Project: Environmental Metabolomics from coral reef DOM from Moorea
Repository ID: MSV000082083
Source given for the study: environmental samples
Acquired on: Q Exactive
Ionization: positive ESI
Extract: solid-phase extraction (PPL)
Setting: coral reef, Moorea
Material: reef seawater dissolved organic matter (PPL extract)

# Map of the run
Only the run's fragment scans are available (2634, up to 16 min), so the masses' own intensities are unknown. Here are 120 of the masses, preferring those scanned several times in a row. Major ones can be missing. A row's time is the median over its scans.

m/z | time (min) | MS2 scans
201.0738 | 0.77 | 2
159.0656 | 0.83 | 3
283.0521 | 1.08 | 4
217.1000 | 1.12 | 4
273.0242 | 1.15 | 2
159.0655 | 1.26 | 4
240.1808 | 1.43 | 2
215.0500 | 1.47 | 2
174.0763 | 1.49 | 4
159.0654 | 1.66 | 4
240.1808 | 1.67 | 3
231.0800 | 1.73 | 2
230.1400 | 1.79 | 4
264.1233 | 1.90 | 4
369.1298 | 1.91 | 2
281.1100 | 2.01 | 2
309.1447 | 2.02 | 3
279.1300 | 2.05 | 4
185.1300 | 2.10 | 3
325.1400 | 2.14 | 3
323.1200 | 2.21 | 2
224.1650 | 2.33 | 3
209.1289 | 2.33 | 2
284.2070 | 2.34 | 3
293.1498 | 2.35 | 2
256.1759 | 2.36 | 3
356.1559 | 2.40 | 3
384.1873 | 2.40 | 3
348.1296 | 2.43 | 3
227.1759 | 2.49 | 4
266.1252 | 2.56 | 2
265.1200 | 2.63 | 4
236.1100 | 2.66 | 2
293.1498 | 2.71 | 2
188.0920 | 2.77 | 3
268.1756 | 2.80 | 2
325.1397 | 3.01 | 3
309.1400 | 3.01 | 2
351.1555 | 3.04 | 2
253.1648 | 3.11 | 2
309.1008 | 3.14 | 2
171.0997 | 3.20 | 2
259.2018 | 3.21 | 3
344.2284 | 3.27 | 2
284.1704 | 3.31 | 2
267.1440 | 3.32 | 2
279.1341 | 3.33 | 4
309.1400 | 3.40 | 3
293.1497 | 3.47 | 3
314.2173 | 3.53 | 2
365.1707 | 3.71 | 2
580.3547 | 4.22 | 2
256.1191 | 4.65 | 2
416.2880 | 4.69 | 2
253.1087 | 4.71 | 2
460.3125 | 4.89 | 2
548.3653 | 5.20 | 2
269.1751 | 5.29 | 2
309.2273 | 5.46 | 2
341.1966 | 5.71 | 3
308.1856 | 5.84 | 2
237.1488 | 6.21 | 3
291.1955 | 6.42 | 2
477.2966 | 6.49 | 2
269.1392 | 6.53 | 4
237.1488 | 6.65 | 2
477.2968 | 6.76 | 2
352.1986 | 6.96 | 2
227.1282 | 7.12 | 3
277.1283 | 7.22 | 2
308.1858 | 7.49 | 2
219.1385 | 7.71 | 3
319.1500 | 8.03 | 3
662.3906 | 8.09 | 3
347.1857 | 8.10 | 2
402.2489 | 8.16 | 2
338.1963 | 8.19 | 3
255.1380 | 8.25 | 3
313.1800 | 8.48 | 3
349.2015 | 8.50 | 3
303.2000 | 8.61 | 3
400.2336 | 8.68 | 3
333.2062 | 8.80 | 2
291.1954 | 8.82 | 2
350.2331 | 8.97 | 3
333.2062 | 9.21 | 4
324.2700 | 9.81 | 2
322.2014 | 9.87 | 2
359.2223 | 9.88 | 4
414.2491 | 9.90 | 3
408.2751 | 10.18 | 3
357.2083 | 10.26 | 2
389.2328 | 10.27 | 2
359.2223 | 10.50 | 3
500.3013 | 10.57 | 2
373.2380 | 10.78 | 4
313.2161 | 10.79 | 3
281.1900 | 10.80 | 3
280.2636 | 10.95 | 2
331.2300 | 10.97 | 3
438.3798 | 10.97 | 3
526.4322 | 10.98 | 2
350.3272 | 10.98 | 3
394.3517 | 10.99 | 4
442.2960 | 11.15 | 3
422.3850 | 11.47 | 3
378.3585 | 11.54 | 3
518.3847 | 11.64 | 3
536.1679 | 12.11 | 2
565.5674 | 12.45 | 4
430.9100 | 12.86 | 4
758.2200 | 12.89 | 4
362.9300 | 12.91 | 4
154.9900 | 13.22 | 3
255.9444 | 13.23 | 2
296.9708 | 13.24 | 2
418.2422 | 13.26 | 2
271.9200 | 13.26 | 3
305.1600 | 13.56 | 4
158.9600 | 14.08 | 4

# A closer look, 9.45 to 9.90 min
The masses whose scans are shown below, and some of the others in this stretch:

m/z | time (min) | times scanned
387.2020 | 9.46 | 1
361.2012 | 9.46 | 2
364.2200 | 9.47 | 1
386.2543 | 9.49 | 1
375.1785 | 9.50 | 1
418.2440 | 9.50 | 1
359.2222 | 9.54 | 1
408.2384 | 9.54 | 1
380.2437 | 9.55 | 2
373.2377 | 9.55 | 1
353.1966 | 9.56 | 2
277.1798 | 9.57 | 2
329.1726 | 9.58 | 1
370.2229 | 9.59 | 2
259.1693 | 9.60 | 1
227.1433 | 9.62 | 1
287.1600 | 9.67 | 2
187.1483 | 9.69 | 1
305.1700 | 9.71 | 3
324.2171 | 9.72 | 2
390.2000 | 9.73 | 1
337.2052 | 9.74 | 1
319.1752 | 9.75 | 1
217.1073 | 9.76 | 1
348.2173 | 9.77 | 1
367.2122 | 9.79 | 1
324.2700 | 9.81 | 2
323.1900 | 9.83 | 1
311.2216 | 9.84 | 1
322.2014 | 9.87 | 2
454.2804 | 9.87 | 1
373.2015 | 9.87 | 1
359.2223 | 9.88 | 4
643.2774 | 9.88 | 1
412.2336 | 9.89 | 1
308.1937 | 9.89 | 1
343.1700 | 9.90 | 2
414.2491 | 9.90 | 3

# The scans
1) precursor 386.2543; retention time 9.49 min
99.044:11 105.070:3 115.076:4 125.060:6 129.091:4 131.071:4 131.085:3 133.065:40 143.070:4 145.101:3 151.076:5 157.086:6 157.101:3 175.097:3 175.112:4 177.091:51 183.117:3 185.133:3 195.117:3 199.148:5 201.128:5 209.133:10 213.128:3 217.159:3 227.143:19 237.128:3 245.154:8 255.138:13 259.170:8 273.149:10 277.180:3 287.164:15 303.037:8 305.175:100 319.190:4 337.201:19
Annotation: C20H36NO6+; most likely C20H32O6 as [M+NH4]+. No structure assigned.
Peaks:
  m/z 99.044 C5H7O2+
  m/z 115.076 C6H11O2+
  m/z 125.060 C7H9O2+
  m/z 131.071 C6H11O3+
  m/z 133.065 C9H9O+
  m/z 151.076 C9H11O2+
  m/z 157.086 C8H13O3+
  m/z 177.091 C11H13O2+
  m/z 199.148 C15H19+
  m/z 201.128 C14H17O+
  m/z 209.133 C16H17+
  m/z 255.138 C17H19O2+
  m/z 259.170 C17H23O2+
  m/z 273.149 C17H21O3+
  m/z 287.164 C18H23O3+
  m/z 305.175 C18H25O4+
  m/z 337.201 C19H29O5+

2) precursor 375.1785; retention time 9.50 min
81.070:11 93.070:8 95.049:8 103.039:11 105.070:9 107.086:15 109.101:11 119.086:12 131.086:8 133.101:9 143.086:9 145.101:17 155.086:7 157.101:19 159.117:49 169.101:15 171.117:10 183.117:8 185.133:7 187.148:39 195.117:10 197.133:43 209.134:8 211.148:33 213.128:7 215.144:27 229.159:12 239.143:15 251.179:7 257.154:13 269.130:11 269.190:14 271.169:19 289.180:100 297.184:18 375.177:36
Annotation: Tentative composition C19H28NaO6+.
Peaks:
  m/z 81.070 C6H9+
  m/z 93.070 C7H9+
  m/z 95.049 C6H7O+
  m/z 103.039 C4H7O3+
  m/z 105.070 C8H9+
  m/z 107.086 C8H11+
  m/z 109.101 C8H13+
  m/z 119.086 C9H11+
  m/z 133.101 C10H13+
  m/z 143.086 C11H11+
  m/z 155.086 C12H11+
  m/z 157.101 C12H13+
  m/z 159.117 C12H15+
  m/z 169.101 C13H13+
  m/z 171.117 C13H15+
  m/z 183.117 C14H15+
  m/z 185.133 C14H17+ (C5H11NaO6 lost)
  m/z 187.148 C14H19+ (C5H9NaO6 lost)
  m/z 195.117 C15H15+
  m/z 197.133 C15H17+
  m/z 209.134 C16H17+
  m/z 211.148 C16H19+
  m/z 213.128 C15H17O+
  m/z 215.144 C15H19O+ (C4H9NaO5 lost)
  m/z 229.159 C16H21O+ (C3H7NaO5 lost)
  m/z 239.143 C17H19O+
  m/z 257.154 C17H21O2+
  m/z 271.169 C18H23O2+
  m/z 289.180 C18H25O3+ (CH3NaO3 lost)
  m/z 375.177 precursor

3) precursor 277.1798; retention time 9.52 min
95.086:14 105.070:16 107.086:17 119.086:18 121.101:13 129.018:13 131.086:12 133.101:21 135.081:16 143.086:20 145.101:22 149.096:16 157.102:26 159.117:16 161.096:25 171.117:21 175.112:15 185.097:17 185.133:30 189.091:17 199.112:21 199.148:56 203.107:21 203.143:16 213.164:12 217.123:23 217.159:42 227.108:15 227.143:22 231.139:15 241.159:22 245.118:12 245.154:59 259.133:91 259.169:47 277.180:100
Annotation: Ion formula C17H25O3+; adduct and structure open.
Peaks:
  m/z 95.086 C7H11+ (C10H14O3 lost)
  m/z 105.070 C8H9+ (C9H16O3 lost)
  m/z 107.086 C8H11+ (C9H14O3 lost)
  m/z 119.086 C9H11+ (C8H14O3 lost)
  m/z 121.101 C9H13+ (C8H12O3 lost)
  m/z 133.101 C10H13+ (C7H12O3 lost)
  m/z 135.081 C9H11O+ (C8H14O2 lost)
  m/z 143.086 C11H11+ (C6H14O3 lost)
  m/z 149.096 C10H13O+ (C7H12O2 lost)
  m/z 157.102 C12H13+ (C5H12O3 lost)
  m/z 159.117 C12H15+ (C5H10O3 lost)
  m/z 161.096 C11H13O+ (C6H12O2 lost)
  m/z 171.117 C13H15+ (C4H10O3 lost)
  m/z 175.112 C12H15O+ (C5H10O2 lost)
  m/z 185.133 C14H17+ (C3H8O3 lost)
  m/z 189.091 C12H13O2+ (C5H12O lost)
  m/z 199.112 C14H15O+
  m/z 199.148 C15H19+ (C2H6O3 lost)
  m/z 203.107 C13H15O2+ (C4H10O lost)
  m/z 203.143 C14H19O+ (C3H6O2 lost)
  m/z 213.164 C16H21+ (CH2O2 + H2O lost)
  m/z 217.123 C14H17O2+ (C3H8O lost)
  m/z 217.159 C15H21O+ (C2H4O2 lost)
  m/z 227.143 C16H19O+
  m/z 231.139 C15H19O2+ (C2H6O lost)
  m/z 241.159 C17H21O+ (2 H2O lost)
  m/z 245.154 C16H21O2+ (CH4O lost)
  m/z 259.169 C17H23O2+ (H2O lost)
  m/z 277.180 precursor

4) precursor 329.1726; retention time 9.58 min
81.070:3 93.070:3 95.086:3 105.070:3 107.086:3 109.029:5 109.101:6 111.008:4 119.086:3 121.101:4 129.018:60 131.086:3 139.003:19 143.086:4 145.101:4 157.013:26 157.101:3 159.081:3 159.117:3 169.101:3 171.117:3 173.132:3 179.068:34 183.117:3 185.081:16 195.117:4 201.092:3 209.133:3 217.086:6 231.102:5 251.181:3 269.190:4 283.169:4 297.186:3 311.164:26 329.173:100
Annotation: C18H26NaO4+; most likely C18H26O4 as [M+Na]+. No structure assigned.
Peaks:
  m/z 81.070 C6H9+
  m/z 93.070 C7H9+
  m/z 95.086 C7H11+
  m/z 105.070 C8H9+
  m/z 107.086 C8H11+
  m/z 109.029 C6H5O2+
  m/z 109.101 C8H13+
  m/z 111.008 C5H3O3+
  m/z 119.086 C9H11+
  m/z 121.101 C9H13+
  m/z 129.018 C5H5O4+
  m/z 143.086 C11H11+ (C7H15NaO4 lost)
  m/z 157.101 C12H13+ (C6H13NaO4 lost)
  m/z 159.081 C11H11O+ (C7H15NaO3 lost)
  m/z 159.117 C12H15+ (C6H11NaO4 lost)
  m/z 169.101 C13H13+
  m/z 171.117 C13H15+ (C5H11NaO4 lost)
  m/z 173.132 C13H17+ (C5H9NaO4 lost)
  m/z 179.068 C8H12NaO3+ (C10H14O lost)
  m/z 183.117 C14H15+
  m/z 185.081 C9H13O4+ (C9H13Na lost)
  m/z 195.117 C15H15+
  m/z 201.092 C13H13O2+
  m/z 209.133 C16H17+
  m/z 217.086 C13H13O3+
  m/z 231.102 C14H15O3+
  m/z 329.173 precursor

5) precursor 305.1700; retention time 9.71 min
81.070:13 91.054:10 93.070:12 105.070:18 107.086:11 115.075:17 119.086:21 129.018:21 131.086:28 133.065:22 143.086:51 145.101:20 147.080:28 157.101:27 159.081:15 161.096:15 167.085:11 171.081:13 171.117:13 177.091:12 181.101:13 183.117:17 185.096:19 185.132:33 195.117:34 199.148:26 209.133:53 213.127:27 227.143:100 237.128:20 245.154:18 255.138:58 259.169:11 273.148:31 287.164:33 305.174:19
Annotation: Fragments with one fitting formula: 171.117 C13H15+, 157.101 C12H13+, 143.086 C11H11+, 119.086 C9H11+, 115.075 C6H11O2+, 107.086 C8H11+, 105.070 C8H9+, 93.070 C7H9+, 91.054 C7H7+, 81.070 C6H9+. Formula: undetermined. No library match.

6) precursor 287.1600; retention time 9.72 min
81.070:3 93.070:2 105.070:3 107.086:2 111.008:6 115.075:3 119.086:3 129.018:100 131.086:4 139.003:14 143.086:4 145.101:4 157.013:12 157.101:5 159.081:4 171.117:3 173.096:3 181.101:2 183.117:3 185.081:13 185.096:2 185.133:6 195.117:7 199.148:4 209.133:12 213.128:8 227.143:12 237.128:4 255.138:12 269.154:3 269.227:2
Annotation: Fragments with one fitting formula: 157.013 C6H5O5+, 129.018 C5H5O4+, 111.008 C5H3O3+. Formula: undetermined. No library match.

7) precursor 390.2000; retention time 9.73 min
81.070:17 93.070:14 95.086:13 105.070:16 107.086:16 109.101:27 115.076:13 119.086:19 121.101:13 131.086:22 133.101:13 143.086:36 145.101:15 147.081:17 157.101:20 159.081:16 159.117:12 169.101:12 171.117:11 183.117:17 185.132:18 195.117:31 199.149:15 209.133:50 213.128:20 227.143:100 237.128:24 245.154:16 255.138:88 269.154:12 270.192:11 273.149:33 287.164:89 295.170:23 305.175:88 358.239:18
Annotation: Fragments with one fitting formula: 171.117 C13H15+, 169.101 C13H13+, 159.117 C12H15+, 157.101 C12H13+, 143.086 C11H11+, 133.101 C10H13+, 121.101 C9H13+, 119.086 C9H11+, 115.076 C6H11O2+, 109.101 C8H13+, 107.086 C8H11+, 105.070 C8H9+, 95.086 C7H11+, 93.070 C7H9+, 81.070 C6H9+. Formula: undetermined. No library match.

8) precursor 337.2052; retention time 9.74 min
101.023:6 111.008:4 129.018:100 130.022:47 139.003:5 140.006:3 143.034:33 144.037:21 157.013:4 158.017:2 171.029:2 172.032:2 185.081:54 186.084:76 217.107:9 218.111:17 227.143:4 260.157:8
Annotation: Tentative composition C15H30NO7+. What was isolated is the M+1 isotope of that ion.

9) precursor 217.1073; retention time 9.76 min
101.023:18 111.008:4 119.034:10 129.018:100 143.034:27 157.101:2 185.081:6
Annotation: C10H17O5+; most likely C10H16O5 as [M+H]+. No structure assigned. Class: Keto acids and derivatives.
Peaks:
  m/z 101.023 C4H5O3+ (C6H12O2 lost)
  m/z 119.034 C4H7O4+ (C6H10O lost)
  m/z 129.018 C5H5O4+ (C5H12O lost)
  m/z 143.034 C6H7O4+ (C4H10O lost)
  m/z 185.081 C9H13O4+ (CH4O lost)

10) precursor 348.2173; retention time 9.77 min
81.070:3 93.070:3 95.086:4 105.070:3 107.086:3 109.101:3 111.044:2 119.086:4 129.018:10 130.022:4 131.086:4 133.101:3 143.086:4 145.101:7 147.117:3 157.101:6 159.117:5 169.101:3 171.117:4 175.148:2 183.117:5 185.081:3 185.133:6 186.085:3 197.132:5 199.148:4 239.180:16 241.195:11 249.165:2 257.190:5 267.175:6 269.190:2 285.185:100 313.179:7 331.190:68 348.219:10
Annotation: C20H30NO4+; most likely C20H26O4 as [M+NH4]+. No structure assigned.
Peaks:
  m/z 129.018 C5H5O4+
  m/z 143.086 C11H11+
  m/z 157.101 C12H13+ (C8H17NO4 lost)
  m/z 159.117 C12H15+ (C8H15NO4 lost)
  m/z 171.117 C13H15+ (C7H15NO4 lost)
  m/z 183.117 C14H15+ (C6H15NO4 lost)
  m/z 185.133 C14H17+ (C6H13NO4 lost)
  m/z 197.132 C15H17+ (C5H13NO4 lost)
  m/z 199.148 C15H19+ (C5H11NO4 lost)
  m/z 239.180 C18H23+ (C2H7NO4 lost)
  m/z 241.195 C18H25+ (C2H5NO4 lost)
  m/z 257.190 C18H25O+ (C2H5NO3 lost)
  m/z 267.175 C19H23O+
  m/z 285.185 C19H25O2+ (CH5NO2 lost)
  m/z 313.179 C20H25O3+ (H2O + NH3 lost)
  m/z 331.190 C20H27O4+ (NH3 lost)
  m/z 348.219 precursor

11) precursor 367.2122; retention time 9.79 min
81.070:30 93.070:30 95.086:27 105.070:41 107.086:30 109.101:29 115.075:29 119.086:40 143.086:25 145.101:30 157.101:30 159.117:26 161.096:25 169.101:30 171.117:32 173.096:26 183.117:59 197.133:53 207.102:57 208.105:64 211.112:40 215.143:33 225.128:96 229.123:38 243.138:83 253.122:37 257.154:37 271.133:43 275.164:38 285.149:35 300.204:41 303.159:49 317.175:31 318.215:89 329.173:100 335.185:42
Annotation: Mass differences fit CH4O to 335.185. Fragments with one fitting formula: 171.117 C13H15+, 159.117 C12H15+, 157.101 C12H13+, 143.086 C11H11+, 119.086 C9H11+, 115.075 C6H11O2+, 109.101 C8H13+, 107.086 C8H11+, 105.070 C8H9+, 95.086 C7H11+, 93.070 C7H9+, 81.070 C6H9+. Formula: undetermined. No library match.

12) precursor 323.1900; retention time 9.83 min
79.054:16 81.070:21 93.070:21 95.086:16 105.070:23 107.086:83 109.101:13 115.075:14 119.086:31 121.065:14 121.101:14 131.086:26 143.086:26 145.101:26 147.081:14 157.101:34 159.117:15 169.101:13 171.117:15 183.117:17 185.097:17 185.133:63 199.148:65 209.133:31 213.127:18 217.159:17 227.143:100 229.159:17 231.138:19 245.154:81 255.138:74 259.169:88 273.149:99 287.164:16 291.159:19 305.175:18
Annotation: Fragments with one fitting formula: 171.117 C13H15+, 159.117 C12H15+, 157.101 C12H13+, 143.086 C11H11+, 121.101 C9H13+, 121.065 C8H9O+, 119.086 C9H11+, 115.075 C6H11O2+, 109.101 C8H13+, 107.086 C8H11+, 105.070 C8H9+, 95.086 C7H11+, 93.070 C7H9+, 81.070 C6H9+, 79.054 C6H7+. Formula: undetermined. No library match.

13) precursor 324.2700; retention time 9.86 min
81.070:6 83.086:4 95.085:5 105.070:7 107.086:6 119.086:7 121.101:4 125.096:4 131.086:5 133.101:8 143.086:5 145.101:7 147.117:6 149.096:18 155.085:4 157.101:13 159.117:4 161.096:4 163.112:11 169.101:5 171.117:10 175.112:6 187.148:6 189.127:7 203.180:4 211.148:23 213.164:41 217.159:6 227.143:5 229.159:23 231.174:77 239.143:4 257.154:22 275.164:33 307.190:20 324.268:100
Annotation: Fragments with one fitting formula: 171.117 C13H15+, 169.101 C13H13+, 157.101 C12H13+, 155.085 C12H11+, 147.117 C11H15+, 143.086 C11H11+, 133.101 C10H13+, 121.101 C9H13+, 119.086 C9H11+, 107.086 C8H11+, 105.070 C8H9+, 95.085 C7H11+, 81.070 C6H9+. Formula: undetermined. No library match.

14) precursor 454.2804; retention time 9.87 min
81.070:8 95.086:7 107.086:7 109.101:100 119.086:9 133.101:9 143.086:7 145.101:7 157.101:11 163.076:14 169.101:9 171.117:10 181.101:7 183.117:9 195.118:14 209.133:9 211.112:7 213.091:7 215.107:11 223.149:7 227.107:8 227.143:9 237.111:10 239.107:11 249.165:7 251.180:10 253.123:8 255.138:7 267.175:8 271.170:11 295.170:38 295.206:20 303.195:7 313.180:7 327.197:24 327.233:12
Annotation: C24H40NO7+; most likely C24H36O7 as [M+NH4]+. No structure assigned.
Peaks:
  m/z 81.070 C6H9+
  m/z 95.086 C7H11+
  m/z 107.086 C8H11+
  m/z 109.101 C8H13+
  m/z 119.086 C9H11+
  m/z 133.101 C10H13+
  m/z 143.086 C11H11+
  m/z 157.101 C12H13+
  m/z 163.076 C10H11O2+
  m/z 169.101 C13H13+
  m/z 171.117 C13H15+
  m/z 181.101 C14H13+
  m/z 183.117 C14H15+
  m/z 195.118 C15H15+
  m/z 209.133 C16H17+
  m/z 211.112 C15H15O+
  m/z 213.091 C14H13O2+
  m/z 215.107 C14H15O2+
  m/z 223.149 C17H19+
  m/z 227.107 C15H15O2+
  m/z 227.143 C16H19O+
  m/z 239.107 C16H15O2+
  m/z 249.165 C19H21+
  m/z 295.206 C21H27O+
  m/z 303.195 C19H27O3+ (C5H13NO4 lost)
  m/z 327.197 C21H27O3+
  m/z 327.233 C22H31O2+

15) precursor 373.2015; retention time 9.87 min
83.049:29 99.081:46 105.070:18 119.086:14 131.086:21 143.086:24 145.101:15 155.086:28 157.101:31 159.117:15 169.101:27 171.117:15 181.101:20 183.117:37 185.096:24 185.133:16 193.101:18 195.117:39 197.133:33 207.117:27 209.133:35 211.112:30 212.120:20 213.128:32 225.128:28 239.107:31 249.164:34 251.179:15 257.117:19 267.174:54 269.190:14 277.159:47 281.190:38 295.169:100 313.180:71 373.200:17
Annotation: Ion formula C22H29O5+; adduct and structure open.
Peaks:
  m/z 83.049 C5H7O+
  m/z 99.081 C6H11O+
  m/z 105.070 C8H9+
  m/z 119.086 C9H11+
  m/z 143.086 C11H11+
  m/z 155.086 C12H11+
  m/z 157.101 C12H13+
  m/z 159.117 C12H15+
  m/z 169.101 C13H13+
  m/z 171.117 C13H15+
  m/z 181.101 C14H13+ (C8H16O5 lost)
  m/z 183.117 C14H15+ (C8H14O5 lost)
  m/z 185.096 C13H13O+ (C9H16O4 lost)
  m/z 185.133 C14H17+ (C8H12O5 lost)
  m/z 193.101 C15H13+ (C7H16O5 lost)
  m/z 195.117 C15H15+ (C7H14O5 lost)
  m/z 197.133 C15H17+ (C7H12O5 lost)
  m/z 207.117 C16H15+ (C6H14O5 lost)
  m/z 209.133 C16H17+ (C6H12O5 lost)
  m/z 211.112 C15H15O+ (C7H14O4 lost)
  m/z 212.120 C15H16O+•
  m/z 213.128 C15H17O+ (C7H12O4 lost)
  m/z 225.128 C16H17O+ (C6H12O4 lost)
  m/z 239.107 C16H15O2+ (C6H14O3 lost)
  m/z 249.164 C19H21+ (C3H8O5 lost)
  m/z 251.179 C19H23+ (C3H6O5 lost)
  m/z 257.117 C16H17O3+ (C6H12O2 lost)
  m/z 267.174 C19H23O+ (C3H6O4 lost)
  m/z 269.190 C19H25O+ (C3H4O4 lost)
  m/z 277.159 C20H21O+
  m/z 281.190 C20H25O+ (C2H4O4 lost)
  m/z 295.169 C20H23O2+ (C2H6O3 lost)
  m/z 313.180 C20H25O3+ (C2H4O2 lost)
  m/z 373.200 precursor

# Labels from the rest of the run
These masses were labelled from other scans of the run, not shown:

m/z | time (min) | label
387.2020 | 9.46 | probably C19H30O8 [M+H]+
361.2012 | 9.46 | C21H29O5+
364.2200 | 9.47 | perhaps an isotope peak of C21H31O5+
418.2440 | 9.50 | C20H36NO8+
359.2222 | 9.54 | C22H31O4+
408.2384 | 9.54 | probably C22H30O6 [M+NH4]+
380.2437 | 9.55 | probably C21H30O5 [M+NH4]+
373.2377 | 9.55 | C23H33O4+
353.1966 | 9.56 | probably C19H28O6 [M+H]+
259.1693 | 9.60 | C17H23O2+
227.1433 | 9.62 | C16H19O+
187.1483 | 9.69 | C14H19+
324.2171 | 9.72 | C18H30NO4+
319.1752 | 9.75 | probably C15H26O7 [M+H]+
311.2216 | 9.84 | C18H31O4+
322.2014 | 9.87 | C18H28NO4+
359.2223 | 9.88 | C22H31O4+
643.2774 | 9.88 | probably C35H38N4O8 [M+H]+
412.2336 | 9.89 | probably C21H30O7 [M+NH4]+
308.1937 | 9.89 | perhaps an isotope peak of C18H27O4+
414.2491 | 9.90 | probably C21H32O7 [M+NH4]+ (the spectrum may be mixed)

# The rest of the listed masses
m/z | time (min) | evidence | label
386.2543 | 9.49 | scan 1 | probably C20H32O6 [M+NH4]+
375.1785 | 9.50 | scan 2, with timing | probably [M+Na]+ of the molecule that gives 353.1966 (C19H28O6)
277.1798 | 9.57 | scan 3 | C17H25O3+
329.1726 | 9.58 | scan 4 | probably C18H26O4 [M+Na]+
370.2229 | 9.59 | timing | probably [M+NH4]+ of the molecule that gives 353.1966 (C19H28O6)
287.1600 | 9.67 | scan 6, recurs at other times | not assigned (perhaps background, or a peak's tail)
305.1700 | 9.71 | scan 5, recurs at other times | not assigned (perhaps background, or a peak's tail)
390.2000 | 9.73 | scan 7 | not assigned
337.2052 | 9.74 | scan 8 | perhaps an isotope peak of C15H30NO7+
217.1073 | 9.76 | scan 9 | probably C10H16O5 [M+H]+
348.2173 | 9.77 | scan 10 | probably C20H26O4 [M+NH4]+
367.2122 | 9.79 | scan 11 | not assigned
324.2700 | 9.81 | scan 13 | not assigned
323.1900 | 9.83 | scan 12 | not assigned
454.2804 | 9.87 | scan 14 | probably C24H36O7 [M+NH4]+
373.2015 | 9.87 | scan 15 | C22H29O5+
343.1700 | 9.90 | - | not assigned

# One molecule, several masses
- At 9.56 min, 3 masses probably come from one molecule, C19H28O6: 353.1966 [M+H]+, 375.1785 [M+Na]+ and 370.2229 [M+NH4]+.